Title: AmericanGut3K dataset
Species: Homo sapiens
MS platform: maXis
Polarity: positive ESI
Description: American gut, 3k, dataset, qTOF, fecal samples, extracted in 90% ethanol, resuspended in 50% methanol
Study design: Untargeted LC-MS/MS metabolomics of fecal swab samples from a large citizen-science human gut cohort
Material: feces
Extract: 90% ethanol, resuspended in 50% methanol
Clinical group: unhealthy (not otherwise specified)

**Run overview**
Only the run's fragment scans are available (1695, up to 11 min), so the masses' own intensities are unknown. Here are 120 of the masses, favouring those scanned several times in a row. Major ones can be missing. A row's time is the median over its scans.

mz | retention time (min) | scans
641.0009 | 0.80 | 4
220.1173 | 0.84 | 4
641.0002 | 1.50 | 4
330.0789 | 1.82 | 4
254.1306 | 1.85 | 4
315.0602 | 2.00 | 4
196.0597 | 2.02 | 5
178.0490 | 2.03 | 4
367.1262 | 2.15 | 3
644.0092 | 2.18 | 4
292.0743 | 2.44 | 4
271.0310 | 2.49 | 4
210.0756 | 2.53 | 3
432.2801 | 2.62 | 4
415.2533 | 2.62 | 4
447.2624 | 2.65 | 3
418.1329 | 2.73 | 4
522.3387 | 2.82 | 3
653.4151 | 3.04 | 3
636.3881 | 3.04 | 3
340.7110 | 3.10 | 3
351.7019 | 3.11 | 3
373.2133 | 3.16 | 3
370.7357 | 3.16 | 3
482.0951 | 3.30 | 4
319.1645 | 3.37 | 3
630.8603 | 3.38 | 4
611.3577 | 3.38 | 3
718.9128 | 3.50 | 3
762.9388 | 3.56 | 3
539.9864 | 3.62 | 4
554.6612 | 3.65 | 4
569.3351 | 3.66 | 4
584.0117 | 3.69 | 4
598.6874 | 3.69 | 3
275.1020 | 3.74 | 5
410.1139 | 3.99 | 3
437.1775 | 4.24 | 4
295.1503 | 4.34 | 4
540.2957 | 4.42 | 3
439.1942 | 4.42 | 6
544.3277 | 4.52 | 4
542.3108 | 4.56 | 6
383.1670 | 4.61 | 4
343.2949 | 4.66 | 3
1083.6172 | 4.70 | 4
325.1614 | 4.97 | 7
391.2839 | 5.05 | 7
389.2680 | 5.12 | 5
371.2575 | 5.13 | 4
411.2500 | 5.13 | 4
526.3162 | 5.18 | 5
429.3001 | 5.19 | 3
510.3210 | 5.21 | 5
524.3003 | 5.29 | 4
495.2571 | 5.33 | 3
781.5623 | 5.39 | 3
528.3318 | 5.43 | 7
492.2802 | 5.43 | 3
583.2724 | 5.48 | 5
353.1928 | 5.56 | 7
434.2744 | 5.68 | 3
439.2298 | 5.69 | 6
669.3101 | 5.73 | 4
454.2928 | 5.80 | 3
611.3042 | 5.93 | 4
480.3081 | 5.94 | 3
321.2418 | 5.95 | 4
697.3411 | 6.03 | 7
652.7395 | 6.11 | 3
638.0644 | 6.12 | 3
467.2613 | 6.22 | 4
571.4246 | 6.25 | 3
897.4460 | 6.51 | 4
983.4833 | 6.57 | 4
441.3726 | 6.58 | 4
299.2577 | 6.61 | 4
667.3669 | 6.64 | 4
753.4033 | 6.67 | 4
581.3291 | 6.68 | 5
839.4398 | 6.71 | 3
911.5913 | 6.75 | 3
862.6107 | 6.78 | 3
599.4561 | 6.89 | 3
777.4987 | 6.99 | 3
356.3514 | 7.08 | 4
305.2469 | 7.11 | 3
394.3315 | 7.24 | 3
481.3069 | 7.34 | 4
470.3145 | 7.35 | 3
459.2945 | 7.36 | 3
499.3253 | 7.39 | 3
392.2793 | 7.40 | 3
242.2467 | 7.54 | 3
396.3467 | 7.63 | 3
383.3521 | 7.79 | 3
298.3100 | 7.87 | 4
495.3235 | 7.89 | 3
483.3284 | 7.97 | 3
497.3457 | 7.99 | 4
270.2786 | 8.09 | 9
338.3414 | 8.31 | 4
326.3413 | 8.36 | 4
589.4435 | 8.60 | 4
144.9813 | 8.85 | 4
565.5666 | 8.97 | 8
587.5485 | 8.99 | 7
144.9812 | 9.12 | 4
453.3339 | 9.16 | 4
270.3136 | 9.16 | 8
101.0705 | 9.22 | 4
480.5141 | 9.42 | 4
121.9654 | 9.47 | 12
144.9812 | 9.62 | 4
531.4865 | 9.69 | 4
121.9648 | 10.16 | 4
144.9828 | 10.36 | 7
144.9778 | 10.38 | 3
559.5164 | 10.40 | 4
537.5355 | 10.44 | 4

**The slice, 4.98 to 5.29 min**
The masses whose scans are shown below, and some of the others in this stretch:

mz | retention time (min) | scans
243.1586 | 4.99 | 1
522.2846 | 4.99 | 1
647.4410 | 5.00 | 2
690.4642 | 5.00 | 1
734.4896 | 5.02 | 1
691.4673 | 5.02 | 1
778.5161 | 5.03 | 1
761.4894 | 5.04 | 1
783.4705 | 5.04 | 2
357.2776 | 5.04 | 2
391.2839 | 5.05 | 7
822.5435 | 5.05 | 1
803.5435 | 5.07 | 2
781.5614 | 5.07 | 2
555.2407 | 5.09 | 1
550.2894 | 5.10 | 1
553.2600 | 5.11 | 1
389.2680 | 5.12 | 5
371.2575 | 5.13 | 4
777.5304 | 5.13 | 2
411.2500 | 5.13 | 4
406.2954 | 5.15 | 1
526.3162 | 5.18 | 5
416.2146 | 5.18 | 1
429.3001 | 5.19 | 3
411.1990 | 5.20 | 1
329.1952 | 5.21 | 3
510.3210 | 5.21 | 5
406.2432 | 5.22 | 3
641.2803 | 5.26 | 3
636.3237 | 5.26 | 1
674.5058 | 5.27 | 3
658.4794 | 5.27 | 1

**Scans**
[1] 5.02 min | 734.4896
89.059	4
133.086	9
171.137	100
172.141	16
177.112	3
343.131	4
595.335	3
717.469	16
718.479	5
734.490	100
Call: [M+NH4]+ of C34H68O15, probably CCCCCCCC(=O)OCCOCCOCCOCCOCCOCCOCCOCCOCCOCCOCCOCCOCCO.
Annotated peaks: 734.490 precursor | 171.137 C10H19O2+ from *CCOC(=O)CCCCCCC | 133.086 C6H13O3+ from *CCOCCOCCO | 89.059 C4H9O2+ from *CCOCCO
Structure candidates for C34H68O15 [M+NH4]+, most likely first: CCCCCCCC(=O)OCCOCCOCCOCCOCCOCCOCCOCCOCCOCCOCCOCCOCCO: 72% | CCCCC(CC)C(=O)OCCOCCOCCOCCOCCOCCOCCOCCOCCOCCOCCOCCOCCO: 4% | not listed: 24%

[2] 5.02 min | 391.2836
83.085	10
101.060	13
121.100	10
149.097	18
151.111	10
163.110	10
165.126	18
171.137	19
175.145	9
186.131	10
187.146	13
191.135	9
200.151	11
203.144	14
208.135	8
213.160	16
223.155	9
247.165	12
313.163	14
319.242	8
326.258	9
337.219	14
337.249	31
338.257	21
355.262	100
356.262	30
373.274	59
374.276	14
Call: C24H39O4+; most likely C24H38O4 as [M+H]+. No structure assigned.

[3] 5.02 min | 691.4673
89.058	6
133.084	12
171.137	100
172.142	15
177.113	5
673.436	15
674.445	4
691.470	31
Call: Tentatively CCCCCCCC(=O)OCCOCCOCCOCCOCCOCCOCCOCCOCCOCCOCCOCCO (C32H64O14, [M+NH4]+). The selected precursor is its M+1 isotope peak.

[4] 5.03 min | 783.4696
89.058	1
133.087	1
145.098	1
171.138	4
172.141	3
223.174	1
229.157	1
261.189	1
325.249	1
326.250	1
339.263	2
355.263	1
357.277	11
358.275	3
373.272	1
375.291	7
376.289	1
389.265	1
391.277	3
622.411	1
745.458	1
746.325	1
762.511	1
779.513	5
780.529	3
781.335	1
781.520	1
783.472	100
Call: Tentative composition C36H72NaO16+. This scan alone may not settle the call.

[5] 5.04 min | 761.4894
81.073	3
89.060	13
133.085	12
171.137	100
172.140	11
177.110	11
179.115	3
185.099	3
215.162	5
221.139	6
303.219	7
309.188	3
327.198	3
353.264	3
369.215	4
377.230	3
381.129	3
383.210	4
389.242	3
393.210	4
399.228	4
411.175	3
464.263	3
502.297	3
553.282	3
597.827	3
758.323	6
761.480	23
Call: Tentative composition C36H73O16+. This scan alone may not settle the call.
Annotated peaks: 761.480 precursor | 215.162 C12H23O3+ | 171.137 C10H19O2+ | 133.085 C6H13O3+ | 89.060 C4H9O2+
Structure candidates for C36H72O16 [M+H]+, most likely first: CCCCC(CC)C(=O)OCCOCCOCCOCCOCCOCCOCCOCCOCCOCCOCCOCCOCCOCCO: 11% | CCCCCCCC(=O)OCCOCCOCCOCCOCCOCCOCCOCCOCCOCCOCCOCCOCCOCCO: 5% | not listed: 84%

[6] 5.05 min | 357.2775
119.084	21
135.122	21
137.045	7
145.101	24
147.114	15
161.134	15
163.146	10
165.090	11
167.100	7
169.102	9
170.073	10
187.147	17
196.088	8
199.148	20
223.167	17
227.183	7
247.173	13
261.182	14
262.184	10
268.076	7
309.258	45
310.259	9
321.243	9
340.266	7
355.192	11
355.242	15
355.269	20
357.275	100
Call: Small ions: 145.101 C11H13+. No confident formula. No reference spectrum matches.

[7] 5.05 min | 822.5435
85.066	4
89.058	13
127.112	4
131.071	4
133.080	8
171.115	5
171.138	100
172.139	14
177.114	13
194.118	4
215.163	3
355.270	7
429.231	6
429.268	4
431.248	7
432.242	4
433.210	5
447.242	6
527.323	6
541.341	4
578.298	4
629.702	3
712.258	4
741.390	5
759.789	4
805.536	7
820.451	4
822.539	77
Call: Tentatively CCCCCCCC(=O)OCCOCCOCCOCCOCCOCCOCCOCCOCCOCCOCCOCCOCCOCCOCCO (C38H76O17, [M+NH4]+). Likely class: Fatty Acyls. This scan alone may not settle the call.
Annotated peaks: 822.539 precursor | 578.298 C23H48NO15+ | 447.242 C18H39O12+ | 432.242 C17H38NO11+ | 431.248 C18H39O11+ | 429.231 C18H37O11+ | 177.114 C11H15NO+• | 171.138 C10H19O2+
Structure candidates for C38H76O17 [M+NH4]+, most likely first: CCCCCCCC(=O)OCCOCCOCCOCCOCCOCCOCCOCCOCCOCCOCCOCCOCCOCCOCCO: 61% | CCCCC(CC)C(=O)OCCOCCOCCOCCOCCOCCOCCOCCOCCOCCOCCOCCOCCOCCOCCO: 3% | not listed: 36%

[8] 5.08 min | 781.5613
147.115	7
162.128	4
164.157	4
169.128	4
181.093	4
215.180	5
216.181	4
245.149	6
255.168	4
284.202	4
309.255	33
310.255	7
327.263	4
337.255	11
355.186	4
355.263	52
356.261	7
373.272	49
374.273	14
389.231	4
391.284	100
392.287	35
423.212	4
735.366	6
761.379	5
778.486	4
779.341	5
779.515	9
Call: Appears at about the same time as scan 2, and the two masses fit one molecule, C24H38O4, as [M+H]+ there and [2M+H]+ here. That would make the ion C48H77O8+.
Annotated peaks: 391.284 C24H39O4+ | 389.231 C23H33O5+ | 373.272 C24H37O3+ | 355.263 C24H35O2+ | 309.255 C23H33+ | 147.115 C11H15+

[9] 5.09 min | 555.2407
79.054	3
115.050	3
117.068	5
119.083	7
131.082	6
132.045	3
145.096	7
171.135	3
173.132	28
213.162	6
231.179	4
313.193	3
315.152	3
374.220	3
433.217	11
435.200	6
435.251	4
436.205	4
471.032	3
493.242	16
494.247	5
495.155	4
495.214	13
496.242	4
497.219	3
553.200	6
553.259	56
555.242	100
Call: Small ions: 173.132 C13H17+, 145.096 C6H13N2O2+, 79.054 C6H7+. No confident formula. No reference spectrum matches.

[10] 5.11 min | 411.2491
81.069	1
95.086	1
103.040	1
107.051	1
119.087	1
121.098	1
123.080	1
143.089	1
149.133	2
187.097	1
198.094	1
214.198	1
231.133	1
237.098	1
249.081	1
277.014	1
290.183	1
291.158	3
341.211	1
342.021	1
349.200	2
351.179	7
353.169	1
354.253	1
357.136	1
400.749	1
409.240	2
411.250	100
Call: Tentative composition C24H36NaO4+. This scan alone may not settle the call.

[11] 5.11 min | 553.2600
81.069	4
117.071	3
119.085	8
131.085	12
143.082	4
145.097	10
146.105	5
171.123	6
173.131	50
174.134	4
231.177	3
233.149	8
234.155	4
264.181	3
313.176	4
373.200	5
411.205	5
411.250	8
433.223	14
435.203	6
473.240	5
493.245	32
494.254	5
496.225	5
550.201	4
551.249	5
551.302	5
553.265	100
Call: Small ions: 171.123 C7H15N4O+, 131.085 C10H11+, 119.085 C9H11+, 81.069 C6H9+. No confident formula. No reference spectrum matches.

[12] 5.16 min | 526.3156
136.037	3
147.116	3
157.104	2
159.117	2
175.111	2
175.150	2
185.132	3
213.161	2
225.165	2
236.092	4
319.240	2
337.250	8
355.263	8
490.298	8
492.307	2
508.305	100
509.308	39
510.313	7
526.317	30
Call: Tentative composition C31H44NO6+.
Annotated peaks: 526.317 precursor | 508.305 C31H42NO5+ (H2O lost) | 355.263 C24H35O2+ (C7H9NO4 lost) | 337.250 C24H33O+ (C7H11NO5 lost)
Structure candidates for C31H43NO6 [M+H]+, most likely first: CC(CCC(=O)Nc1ccc(O)c(C(=O)O)c1)C1CCC2C3C(O)CC4CC(=O)CCC4(C)C3CCC12C (in silico): 17% | not listed: 83%

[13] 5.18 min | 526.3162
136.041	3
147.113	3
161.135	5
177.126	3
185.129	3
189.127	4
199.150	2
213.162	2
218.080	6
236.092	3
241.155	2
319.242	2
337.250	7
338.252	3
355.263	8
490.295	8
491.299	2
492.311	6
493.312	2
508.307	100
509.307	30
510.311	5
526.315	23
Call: Tentative composition C31H44NO6+. This scan alone may not settle the call.

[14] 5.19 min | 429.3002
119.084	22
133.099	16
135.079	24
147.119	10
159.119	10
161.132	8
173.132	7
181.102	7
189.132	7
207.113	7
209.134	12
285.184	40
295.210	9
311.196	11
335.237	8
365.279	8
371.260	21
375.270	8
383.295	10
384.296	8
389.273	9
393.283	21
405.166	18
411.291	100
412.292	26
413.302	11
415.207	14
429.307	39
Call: Tentative composition C27H41O4+.

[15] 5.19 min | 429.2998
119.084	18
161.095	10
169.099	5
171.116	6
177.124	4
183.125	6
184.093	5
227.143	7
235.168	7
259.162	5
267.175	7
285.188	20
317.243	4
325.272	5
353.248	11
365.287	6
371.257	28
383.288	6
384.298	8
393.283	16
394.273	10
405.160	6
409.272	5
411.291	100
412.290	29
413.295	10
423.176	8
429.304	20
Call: Tentative composition C27H41O4+.

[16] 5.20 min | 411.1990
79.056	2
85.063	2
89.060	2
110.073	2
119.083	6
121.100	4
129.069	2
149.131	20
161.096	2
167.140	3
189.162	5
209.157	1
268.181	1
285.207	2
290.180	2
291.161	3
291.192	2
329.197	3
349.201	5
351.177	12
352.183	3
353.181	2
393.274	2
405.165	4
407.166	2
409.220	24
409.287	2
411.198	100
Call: Tentative composition C19H32NaO8+. This scan alone may not settle the call.

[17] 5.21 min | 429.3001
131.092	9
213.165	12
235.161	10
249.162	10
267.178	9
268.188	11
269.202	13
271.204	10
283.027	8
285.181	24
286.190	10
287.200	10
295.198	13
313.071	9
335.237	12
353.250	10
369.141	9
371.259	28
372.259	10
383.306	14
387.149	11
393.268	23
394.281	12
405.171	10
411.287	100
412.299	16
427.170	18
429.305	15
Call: Tentative composition C27H41O4+.

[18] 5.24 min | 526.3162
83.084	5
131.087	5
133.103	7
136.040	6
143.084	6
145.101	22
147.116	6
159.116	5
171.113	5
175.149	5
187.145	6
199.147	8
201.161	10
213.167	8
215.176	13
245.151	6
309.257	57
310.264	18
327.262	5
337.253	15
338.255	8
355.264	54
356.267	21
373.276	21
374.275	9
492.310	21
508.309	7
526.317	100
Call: Tentative composition C31H44NO6+. This scan alone may not settle the call.

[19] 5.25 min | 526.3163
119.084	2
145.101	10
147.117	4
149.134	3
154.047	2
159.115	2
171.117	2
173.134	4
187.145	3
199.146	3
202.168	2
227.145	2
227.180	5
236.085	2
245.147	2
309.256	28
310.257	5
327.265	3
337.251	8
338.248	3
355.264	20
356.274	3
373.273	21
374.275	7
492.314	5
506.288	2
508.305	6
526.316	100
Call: C31H44NO6+; most likely C31H43NO6 as [M+H]+. No structure assigned. Likely class: Steroids and steroid derivatives. This scan alone may not settle the call.
Annotated peaks: 526.316 precursor | 508.305 C31H42NO5+ (H2O lost) | 373.273 C24H37O3+ (C7H7NO3 lost) | 338.248 C23H32NO+ (C8H12O5 lost) | 337.251 C24H33O+ (C7H11NO5 lost) | 327.265 C23H35O+ (C8H9NO5 lost) | 309.256 C23H33+ | 227.180 C17H23+ | 171.117 C13H15+ | 159.115 C12H15+ | 147.117 C11H15+ | 145.101 C11H13+

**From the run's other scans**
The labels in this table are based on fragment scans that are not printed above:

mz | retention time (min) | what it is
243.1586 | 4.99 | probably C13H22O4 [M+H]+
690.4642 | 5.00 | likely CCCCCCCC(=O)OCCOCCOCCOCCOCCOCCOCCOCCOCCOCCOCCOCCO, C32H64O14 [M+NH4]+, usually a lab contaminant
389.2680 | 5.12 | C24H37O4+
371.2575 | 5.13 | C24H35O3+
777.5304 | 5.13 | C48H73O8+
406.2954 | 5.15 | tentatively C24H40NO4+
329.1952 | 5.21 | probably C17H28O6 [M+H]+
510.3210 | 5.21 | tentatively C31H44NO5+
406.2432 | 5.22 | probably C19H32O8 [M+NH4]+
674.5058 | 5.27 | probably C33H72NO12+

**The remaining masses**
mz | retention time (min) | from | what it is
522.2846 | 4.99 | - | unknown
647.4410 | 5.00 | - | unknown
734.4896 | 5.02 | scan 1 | likely CCCCCCCC(=O)OCCOCCOCCOCCOCCOCCOCCOCCOCCOCCOCCOCCOCCO, C34H68O15 [M+NH4]+, usually a lab contaminant
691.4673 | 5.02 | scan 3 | perhaps an isotope peak of C32H68NO14+
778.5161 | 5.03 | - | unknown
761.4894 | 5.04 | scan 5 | tentatively C36H73O16+
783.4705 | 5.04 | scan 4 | tentatively C36H72NaO16+
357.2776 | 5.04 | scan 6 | unknown
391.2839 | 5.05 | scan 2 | probably C24H38O4 [M+H]+
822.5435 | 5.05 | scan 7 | tentatively CCCCCCCC(=O)OCCOCCOCCOCCOCCOCCOCCOCCOCCOCCOCCOCCOCCOCCOCCO, C38H76O17 [M+NH4]+, usually a lab contaminant
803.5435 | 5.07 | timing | probably [2M+Na]+ of the molecule that gives 391.2839 (C24H38O4)
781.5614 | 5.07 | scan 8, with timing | probably [2M+H]+ of the molecule that gives 391.2839 (C24H38O4)
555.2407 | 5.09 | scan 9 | unknown
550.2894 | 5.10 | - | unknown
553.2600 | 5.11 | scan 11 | unknown
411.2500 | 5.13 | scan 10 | tentatively C24H36NaO4+
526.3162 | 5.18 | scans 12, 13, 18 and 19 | probably C31H43NO6 [M+H]+
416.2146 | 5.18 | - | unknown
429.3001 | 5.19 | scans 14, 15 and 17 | tentatively C27H41O4+
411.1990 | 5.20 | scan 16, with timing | probably [M+Na]+ of the molecule that gives 406.2432 (C19H32O8)
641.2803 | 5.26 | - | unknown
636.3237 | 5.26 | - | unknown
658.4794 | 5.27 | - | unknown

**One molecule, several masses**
- At 5.05 min, 3 masses probably come from one molecule, C24H38O4: 391.2839 [M+H]+, 781.5614 [2M+H]+ and 803.5435 [2M+Na]+.
- At 5.22 min, 2 masses probably come from one molecule, C19H32O8: 406.2432 [M+NH4]+ and 411.1990 [M+Na]+.